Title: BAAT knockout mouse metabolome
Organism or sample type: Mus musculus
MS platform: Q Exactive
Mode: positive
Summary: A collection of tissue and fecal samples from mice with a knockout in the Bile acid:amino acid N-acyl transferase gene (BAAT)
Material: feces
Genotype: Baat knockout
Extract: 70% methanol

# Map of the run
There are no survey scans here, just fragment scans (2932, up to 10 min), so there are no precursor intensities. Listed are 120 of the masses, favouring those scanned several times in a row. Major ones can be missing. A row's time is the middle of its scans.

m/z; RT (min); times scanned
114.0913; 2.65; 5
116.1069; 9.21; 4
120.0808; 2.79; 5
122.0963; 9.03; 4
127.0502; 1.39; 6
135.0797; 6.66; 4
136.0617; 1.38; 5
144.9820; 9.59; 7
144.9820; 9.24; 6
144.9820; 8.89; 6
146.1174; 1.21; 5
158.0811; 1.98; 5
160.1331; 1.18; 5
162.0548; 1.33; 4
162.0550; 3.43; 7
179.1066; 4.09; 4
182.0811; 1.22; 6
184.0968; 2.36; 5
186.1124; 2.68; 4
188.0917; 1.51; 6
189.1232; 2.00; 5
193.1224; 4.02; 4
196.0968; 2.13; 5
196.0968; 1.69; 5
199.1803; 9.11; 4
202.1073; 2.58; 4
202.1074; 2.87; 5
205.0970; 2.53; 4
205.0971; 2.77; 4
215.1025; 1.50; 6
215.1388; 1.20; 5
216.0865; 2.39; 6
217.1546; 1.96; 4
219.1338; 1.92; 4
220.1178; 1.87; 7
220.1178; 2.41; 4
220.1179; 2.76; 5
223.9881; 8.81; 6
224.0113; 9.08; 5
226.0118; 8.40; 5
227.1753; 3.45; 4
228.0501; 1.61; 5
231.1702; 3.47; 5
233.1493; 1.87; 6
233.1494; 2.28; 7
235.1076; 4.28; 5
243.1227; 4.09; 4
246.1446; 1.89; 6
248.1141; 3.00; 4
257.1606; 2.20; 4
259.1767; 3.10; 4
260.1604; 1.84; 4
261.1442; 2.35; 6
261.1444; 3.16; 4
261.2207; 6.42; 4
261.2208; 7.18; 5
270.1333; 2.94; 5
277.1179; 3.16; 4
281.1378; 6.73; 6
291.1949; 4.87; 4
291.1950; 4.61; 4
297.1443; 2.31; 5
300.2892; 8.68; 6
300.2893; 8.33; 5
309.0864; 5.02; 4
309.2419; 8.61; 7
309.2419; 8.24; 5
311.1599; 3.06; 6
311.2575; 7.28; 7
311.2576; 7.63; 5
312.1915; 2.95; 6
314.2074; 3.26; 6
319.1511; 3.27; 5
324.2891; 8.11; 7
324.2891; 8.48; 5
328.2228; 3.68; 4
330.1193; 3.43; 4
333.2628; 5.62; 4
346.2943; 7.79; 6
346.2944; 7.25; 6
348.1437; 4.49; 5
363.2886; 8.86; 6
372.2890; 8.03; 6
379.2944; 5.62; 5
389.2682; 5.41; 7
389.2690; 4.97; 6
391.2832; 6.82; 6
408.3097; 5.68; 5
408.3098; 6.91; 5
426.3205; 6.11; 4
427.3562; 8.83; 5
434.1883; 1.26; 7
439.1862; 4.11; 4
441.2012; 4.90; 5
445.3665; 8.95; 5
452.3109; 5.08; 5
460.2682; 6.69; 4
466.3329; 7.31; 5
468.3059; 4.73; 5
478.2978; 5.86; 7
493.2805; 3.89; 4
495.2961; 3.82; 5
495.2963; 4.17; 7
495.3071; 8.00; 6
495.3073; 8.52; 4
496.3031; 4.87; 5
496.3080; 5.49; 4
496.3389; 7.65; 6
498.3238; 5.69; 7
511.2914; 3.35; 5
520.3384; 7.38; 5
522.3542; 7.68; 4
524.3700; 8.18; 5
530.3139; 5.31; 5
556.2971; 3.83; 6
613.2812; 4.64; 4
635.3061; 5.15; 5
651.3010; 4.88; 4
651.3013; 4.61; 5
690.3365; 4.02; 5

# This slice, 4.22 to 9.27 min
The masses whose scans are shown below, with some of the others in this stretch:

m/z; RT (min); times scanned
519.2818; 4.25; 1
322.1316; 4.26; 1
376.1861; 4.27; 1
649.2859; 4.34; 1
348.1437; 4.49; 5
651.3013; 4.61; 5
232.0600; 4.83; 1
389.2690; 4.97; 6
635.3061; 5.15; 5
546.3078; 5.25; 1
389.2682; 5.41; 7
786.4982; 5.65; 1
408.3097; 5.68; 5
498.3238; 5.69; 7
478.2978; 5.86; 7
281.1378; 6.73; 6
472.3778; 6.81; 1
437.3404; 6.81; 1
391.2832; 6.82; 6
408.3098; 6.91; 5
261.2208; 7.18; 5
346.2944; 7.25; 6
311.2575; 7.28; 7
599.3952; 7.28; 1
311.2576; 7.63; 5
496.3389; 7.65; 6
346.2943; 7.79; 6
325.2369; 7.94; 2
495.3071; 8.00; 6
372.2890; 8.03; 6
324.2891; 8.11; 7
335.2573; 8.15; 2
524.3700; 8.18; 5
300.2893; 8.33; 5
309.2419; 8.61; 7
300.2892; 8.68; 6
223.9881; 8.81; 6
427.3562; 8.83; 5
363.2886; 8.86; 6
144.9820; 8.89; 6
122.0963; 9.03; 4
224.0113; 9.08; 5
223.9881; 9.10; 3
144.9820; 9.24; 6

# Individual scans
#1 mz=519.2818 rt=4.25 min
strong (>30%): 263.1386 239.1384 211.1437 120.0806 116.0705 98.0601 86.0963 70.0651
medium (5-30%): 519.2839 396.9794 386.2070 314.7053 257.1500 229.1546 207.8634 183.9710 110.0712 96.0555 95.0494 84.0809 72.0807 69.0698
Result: Ion C26H39N4O7+, likely [M+H]+ of C26H38N4O7; structure open. (p = 0.96). Class: Carboxylic acids and derivatives.
Assigned peaks: 69.0698 C5H9+; 70.0651 C4H8N+; 72.0807 C4H10N+; 84.0809 C5H10N+; 86.0963 C5H12N+; 95.0494 C6H7O+; 96.0555 C4H6N3+; 98.0601 C5H8NO+; 110.0712 C5H8N3+; 116.0705 C5H10NO2+; 120.0806 C8H10N+; 211.1437 C11H19N2O2+; 229.1546 C11H21N2O3+; 239.1384 C12H19N2O3+; 257.1500 C12H21N2O4+; 263.1386 C14H19N2O3+; 386.2070 C21H28N3O4+ (C5H11NO3 lost); 519.2839 C26H39N4O7+ (precursor)

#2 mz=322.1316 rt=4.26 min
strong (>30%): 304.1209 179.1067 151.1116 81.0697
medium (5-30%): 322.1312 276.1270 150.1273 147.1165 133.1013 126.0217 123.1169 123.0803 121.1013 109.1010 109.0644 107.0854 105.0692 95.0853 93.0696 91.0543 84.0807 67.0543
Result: Ion formula probably C13H24NO6S+. (p = 0.73).
Assigned peaks: 67.0543 C5H7+; 81.0697 C6H9+; 84.0807 C5H10N+; 91.0543 C7H7+; 93.0696 C7H9+; 95.0853 C7H11+; 105.0692 C8H9+; 107.0854 C8H11+; 109.0644 C7H9O+; 109.1010 C8H13+; 121.1013 C9H13+; 123.0803 C8H11O+ (C5H13NO5S lost); 123.1169 C9H15+ (C4H9NO6S lost); 126.0217 C2H8NO3S+ (C11H16O3 lost); 133.1013 C10H13+; 147.1165 C11H15+; 150.1273 C10H16N+ (C3H8O6S lost); 151.1116 C10H15O+ (C3H9NO5S lost); 179.1067 C11H15O2+; 276.1270 C12H22NO4S+ (CH2O2 lost); 304.1209 C13H22NO5S+ (H2O lost); 322.1312 C13H24NO6S+ (precursor)

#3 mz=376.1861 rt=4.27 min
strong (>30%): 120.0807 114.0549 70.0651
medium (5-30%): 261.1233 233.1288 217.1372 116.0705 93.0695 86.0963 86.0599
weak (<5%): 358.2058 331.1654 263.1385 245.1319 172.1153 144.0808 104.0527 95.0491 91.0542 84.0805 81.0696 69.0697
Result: Ion C19H26N3O5+, likely [M+H]+ of C19H25N3O5; structure open. (p = 0.97).
Possible structures for C19H25N3O5 [M+H]+ (probability): CC(=O)NC(C)C(=O)NC(Cc1ccccc1)C(=O)N1CCCC1C(=O)O (in silico): 0.20; none of these: 0.80
Assigned peaks: 69.0697 C5H9+; 70.0651 C4H8N+; 81.0696 C6H9+; 84.0805 C5H10N+; 86.0599 C4H8NO+; 86.0963 C5H12N+; 91.0542 C7H7+; 93.0695 C7H9+; 114.0549 C5H8NO2+; 116.0705 C5H10NO2+; 120.0807 C8H10N+; 233.1288 C13H17N2O2+ (C6H9NO3 lost); 261.1233 C14H17N2O3+ (C5H9NO2 lost); 263.1385 C14H19N2O3+ (C5H7NO2 lost)

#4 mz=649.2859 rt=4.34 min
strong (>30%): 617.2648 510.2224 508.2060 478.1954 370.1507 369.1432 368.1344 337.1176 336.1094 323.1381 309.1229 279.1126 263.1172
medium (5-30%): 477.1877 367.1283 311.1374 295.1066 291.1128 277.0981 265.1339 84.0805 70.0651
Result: The ion is C34H41N4O9+. Another ion of the same compound would help confirm this. (p = 0.92).
Assigned peaks: 70.0651 C4H8N+; 84.0805 C5H10N+; 263.1172 C17H15N2O+; 265.1339 C17H17N2O+; 277.0981 C5H17N4O9+; 279.1126 C17H15N2O2+; 291.1128 C18H15N2O2+; 295.1066 C17H15N2O3+; 309.1229 C18H17N2O3+; 311.1374 C18H19N2O3+; 323.1381 C19H19N2O3+; 336.1094 C19H16N2O4+•; 337.1176 C19H17N2O4+; 367.1283 C20H19N2O5+; 368.1344 C17H22NO8+; 369.1432 C20H21N2O5+; 370.1507 C20H22N2O5+•; 477.1877 C23H29N2O9+ (C11H12N2 lost); 478.1954 C26H28N3O6+ (C8H13NO3 lost); 508.2060 C27H30N3O7+ (C7H11NO2 lost); 510.2224 C27H32N3O7+ (C7H9NO2 lost)

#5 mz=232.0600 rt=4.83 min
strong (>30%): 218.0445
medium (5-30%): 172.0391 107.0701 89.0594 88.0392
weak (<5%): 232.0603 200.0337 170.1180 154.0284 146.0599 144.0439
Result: Ion C12H10NO4+, likely [M+H]+ of C12H9NO4; structure open. (p = 0.82).
Possible structures for C12H9NO4 [M+H]+ (probability): 2-methoxycarbonylquinoline-4-carboxylic acid, COC(=O)c1cc(C(=O)O)c2ccccc2n1: 0.38; 8-methoxycarbonylquinoline-4-carboxylic acid, COC(=O)c1cccc2c(C(=O)O)ccnc12: 0.07; methyl 4,5-dioxo-1-phenylpyrrole-3-carboxylate, COC(=O)C1=CN(c2ccccc2)C(=O)C1=O: 0.03; none of these: 0.52
Assigned peaks: 172.0391 C10H6NO2+ (C2H4O2 lost); 218.0445 C11H8NO4+ (CH2 lost); 232.0603 C12H10NO4+ (precursor)

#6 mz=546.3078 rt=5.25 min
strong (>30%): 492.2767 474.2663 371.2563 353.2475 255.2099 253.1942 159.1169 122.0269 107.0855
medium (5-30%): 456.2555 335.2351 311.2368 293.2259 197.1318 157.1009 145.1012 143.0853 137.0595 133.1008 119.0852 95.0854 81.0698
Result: The ion is C27H48NO8S+. Another ion of the same compound would help confirm this. (p = 0.90).
Assigned peaks: 81.0698 C6H9+; 95.0854 C7H11+; 107.0855 C8H11+; 119.0852 C9H11+; 122.0269 C3H8NO2S+; 133.1008 C10H13+; 137.0595 C8H9O2+; 143.0853 C11H11+; 145.1012 C11H13+; 157.1009 C12H13+; 159.1169 C12H15+; 197.1318 C15H17+; 253.1942 C19H25+; 255.2099 C19H27+; 293.2259 C22H29+; 353.2475 C24H33O2+; 371.2563 C24H35O3+; 456.2555 C27H38NO3S+; 474.2663 C27H40NO4S+; 492.2767 C27H42NO5S+ (3 H2O lost)

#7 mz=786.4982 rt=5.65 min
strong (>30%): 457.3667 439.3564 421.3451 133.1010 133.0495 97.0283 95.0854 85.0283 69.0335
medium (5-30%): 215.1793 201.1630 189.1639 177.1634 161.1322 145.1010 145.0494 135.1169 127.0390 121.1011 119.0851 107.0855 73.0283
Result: Ion C41H72NO13+, likely [M+NH4]+ of C41H68O13; structure open. (p = 0.97). Class: Prenol lipids.
Assigned peaks: 69.0335 C4H5O+; 73.0283 C3H5O2+; 85.0283 C4H5O2+; 95.0854 C7H11+; 97.0283 C5H5O2+; 107.0855 C8H11+; 119.0851 C9H11+; 121.1011 C9H13+; 127.0390 C6H7O3+; 133.0495 C5H9O4+; 133.1010 C10H13+; 135.1169 C10H15+; 145.0494 C6H9O4+; 145.1010 C11H13+; 161.1322 C12H17+; 177.1634 C13H21+; 189.1639 C14H21+; 201.1630 C15H21+; 215.1793 C16H23+; 421.3451 C30H45O+; 439.3564 C30H47O2+; 457.3667 C30H49O3+

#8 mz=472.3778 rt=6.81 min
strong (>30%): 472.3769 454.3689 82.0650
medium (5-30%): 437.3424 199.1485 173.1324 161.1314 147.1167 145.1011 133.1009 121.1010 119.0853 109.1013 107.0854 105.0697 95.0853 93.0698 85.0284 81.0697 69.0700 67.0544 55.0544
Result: The ion is C30H50NO3+. (p = 0.99).
Assigned peaks: 55.0544 C4H7+; 67.0544 C5H7+; 69.0700 C5H9+; 81.0697 C6H9+; 82.0650 C5H8N+; 85.0284 C4H5O2+; 93.0698 C7H9+; 95.0853 C7H11+; 105.0697 C8H9+; 107.0854 C8H11+; 109.1013 C8H13+; 119.0853 C9H11+; 121.1010 C9H13+; 133.1009 C10H13+; 145.1011 C11H13+; 147.1167 C11H15+; 161.1314 C12H17+; 173.1324 C13H17+; 199.1485 C15H19+; 437.3424 C30H45O2+ (H2O + NH3 lost); 454.3689 C30H48NO2+ (H2O lost); 472.3769 C30H50NO3+ (precursor)

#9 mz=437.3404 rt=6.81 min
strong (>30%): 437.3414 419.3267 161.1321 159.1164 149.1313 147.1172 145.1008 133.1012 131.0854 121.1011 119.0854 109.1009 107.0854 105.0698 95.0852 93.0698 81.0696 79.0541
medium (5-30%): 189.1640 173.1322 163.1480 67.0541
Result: Precursor ion composition C30H45O2+; no structure assigned.
Assigned peaks: 67.0541 C5H7+; 79.0541 C6H7+; 81.0696 C6H9+; 93.0698 C7H9+; 95.0852 C7H11+; 105.0698 C8H9+; 107.0854 C8H11+; 109.1009 C8H13+; 119.0854 C9H11+; 121.1011 C9H13+; 131.0854 C10H11+; 133.1012 C10H13+; 145.1008 C11H13+; 147.1172 C11H15+; 149.1313 C11H17+; 159.1164 C12H15+; 161.1321 C12H17+; 163.1480 C12H19+; 173.1322 C13H17+; 189.1640 C14H21+; 437.3414 C30H45O2+ (precursor)

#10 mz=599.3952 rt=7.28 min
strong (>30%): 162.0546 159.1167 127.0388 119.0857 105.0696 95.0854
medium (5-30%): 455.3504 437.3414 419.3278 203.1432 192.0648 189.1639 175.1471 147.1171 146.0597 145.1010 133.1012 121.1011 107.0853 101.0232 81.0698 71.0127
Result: Best formula C36H54O7 as [M+H]+; not identified further.
Assigned peaks: 71.0127 C3H3O2+; 81.0698 C6H9+; 95.0854 C7H11+; 101.0232 C4H5O3+; 105.0696 C8H9+; 107.0853 C8H11+; 119.0857 C9H11+; 121.1011 C9H13+; 127.0388 C6H7O3+; 133.1012 C10H13+; 145.1010 C11H13+; 147.1171 C11H15+; 159.1167 C12H15+; 175.1471 C13H19+; 189.1639 C14H21+; 203.1432 C14H19O+; 437.3414 C30H45O2+ (C6H10O5 lost); 455.3504 C30H47O3+ (C6H8O4 lost)

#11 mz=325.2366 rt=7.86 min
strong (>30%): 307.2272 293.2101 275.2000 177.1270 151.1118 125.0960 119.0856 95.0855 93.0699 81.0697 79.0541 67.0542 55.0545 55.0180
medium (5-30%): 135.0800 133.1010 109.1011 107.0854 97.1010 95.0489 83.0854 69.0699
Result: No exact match. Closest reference: FA 18:3;O ([M+H]+ 295.2268), shifted by +30.0106 (+CH2O). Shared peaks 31, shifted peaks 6. Formula C19H32O4, [M+H]+. The scaffold is a hypothesis.
Assigned peaks: 55.0545 C4H7+; 67.0542 C5H7+; 69.0699 C5H9+; 79.0541 C6H7+; 81.0697 C6H9+; 83.0854 C6H11+; 93.0699 C7H9+; 95.0489 C6H7O+; 95.0855 C7H11+; 97.1010 C7H13+; 107.0854 C8H11+; 109.1011 C8H13+; 119.0856 C9H11+; 125.0960 C8H13O+; 133.1010 C10H13+ (C9H20O4 lost); 135.0800 C9H11O+ (C10H22O3 lost); 151.1118 C10H15O+ (C9H18O3 lost); 177.1270 C12H17O+ (C7H16O3 lost); 307.2272 C19H31O3+ (H2O lost)

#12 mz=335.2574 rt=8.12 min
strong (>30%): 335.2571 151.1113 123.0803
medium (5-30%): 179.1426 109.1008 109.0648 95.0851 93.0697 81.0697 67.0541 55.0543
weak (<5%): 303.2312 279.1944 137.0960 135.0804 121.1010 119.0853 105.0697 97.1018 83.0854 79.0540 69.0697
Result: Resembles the [M+H]+ spectrum of FA 18:3 methyl ester (m/z 293.2475); the precursor differs by +C2H2O. (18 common, 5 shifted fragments) So [M+H]+ of C21H34O3. Treat the relationship as a lead only.
Assigned peaks: 55.0543 C4H7+; 67.0541 C5H7+; 69.0697 C5H9+; 79.0540 C6H7+; 81.0697 C6H9+; 83.0854 C6H11+; 93.0697 C7H9+; 95.0851 C7H11+; 97.1018 C7H13+; 105.0697 C8H9+; 109.0648 C7H9O+; 109.1008 C8H13+; 119.0853 C9H11+; 121.1010 C9H13+; 123.0803 C8H11O+; 135.0804 C9H11O+; 137.0960 C9H13O+ (C12H22O2 lost); 151.1113 C10H15O+ (C11H20O2 lost); 179.1426 C12H19O+ (C9H16O2 lost); 303.2312 C20H31O2+ (CH4O lost); 335.2571 C21H35O3+ (precursor)

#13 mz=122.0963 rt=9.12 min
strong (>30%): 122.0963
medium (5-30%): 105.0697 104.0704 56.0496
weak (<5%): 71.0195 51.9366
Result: Ion C8H12N+, likely [M+H]+ of C8H11N; structure open. (p = 0.90).
Possible structures for C8H11N [M+H]+ (probability): tricyclo[3.2.1.02,4]oct-6-en-3-amine, NC1C2C3C=CC(C3)C12: 0.24; Phenethylamine, NCCc1ccccc1: 0.10; 3,5-dimethylidenecyclohexen-1-amine, C=C1C=C(N)CC(=C)C1: 0.07; none of these: 0.59
Assigned peaks: 56.0496 C3H6N+ (C5H6 lost); 105.0697 C8H9+ (NH3 lost); 122.0963 C8H12N+ (precursor)

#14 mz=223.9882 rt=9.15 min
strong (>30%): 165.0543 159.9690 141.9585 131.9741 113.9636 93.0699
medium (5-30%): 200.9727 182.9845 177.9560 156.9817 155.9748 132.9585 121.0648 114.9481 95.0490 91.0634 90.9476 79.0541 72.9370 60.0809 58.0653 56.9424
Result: Likely inorganic or metal-containing ion. (p = 0.80)

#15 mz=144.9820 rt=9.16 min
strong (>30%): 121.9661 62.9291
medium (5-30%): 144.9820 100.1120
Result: Likely inorganic or metal-containing ion. (p = 0.80)

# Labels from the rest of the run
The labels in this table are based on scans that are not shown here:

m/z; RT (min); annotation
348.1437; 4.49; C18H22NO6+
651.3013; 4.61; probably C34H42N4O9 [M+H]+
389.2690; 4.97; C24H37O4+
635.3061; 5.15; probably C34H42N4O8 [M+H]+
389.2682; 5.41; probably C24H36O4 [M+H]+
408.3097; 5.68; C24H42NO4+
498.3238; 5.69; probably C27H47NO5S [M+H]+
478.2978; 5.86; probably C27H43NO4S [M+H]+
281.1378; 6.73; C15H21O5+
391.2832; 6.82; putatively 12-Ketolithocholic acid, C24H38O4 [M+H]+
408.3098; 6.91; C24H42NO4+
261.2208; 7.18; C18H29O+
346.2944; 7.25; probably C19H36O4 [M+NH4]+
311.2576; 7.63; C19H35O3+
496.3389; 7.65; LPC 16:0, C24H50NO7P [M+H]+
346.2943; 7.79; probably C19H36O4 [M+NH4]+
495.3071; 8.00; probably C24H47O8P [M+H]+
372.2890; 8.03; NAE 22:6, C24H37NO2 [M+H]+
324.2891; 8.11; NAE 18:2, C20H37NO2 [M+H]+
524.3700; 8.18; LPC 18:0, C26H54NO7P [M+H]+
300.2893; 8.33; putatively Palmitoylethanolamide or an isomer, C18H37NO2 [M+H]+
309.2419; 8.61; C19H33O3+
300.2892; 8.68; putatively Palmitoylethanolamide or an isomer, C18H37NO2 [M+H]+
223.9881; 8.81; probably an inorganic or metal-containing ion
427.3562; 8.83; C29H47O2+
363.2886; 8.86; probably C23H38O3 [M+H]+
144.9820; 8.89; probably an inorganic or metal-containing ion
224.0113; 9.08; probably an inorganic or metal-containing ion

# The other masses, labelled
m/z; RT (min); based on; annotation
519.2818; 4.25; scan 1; probably C26H38N4O7 [M+H]+
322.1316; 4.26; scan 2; tentatively C13H24NO6S+
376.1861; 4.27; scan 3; probably C19H25N3O5 [M+H]+
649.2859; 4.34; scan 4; probably C34H41N4O9+
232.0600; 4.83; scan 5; probably C12H9NO4 [M+H]+
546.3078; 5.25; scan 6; probably C27H48NO8S+
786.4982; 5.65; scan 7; probably C41H68O13 [M+NH4]+
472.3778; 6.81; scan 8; C30H50NO3+
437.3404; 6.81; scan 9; C30H45O2+
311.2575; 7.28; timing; probably [M+H-H2O]+ of the molecule that gives 346.2944 (C19H36O4)
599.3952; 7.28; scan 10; probably C36H54O7 [M+H]+
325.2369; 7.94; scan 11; probably C19H32O4 [M+H]+
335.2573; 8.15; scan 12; probably C21H34O3 [M+H]+
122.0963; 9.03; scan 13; probably C8H11N [M+H]+
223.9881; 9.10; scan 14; probably an inorganic or metal-containing ion
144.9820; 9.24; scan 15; probably an inorganic or metal-containing ion

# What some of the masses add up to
- At 7.25 min, 2 masses probably come from one molecule, C19H36O4: 346.2944 [M+NH4]+ and 311.2575 [M+H-H2O]+.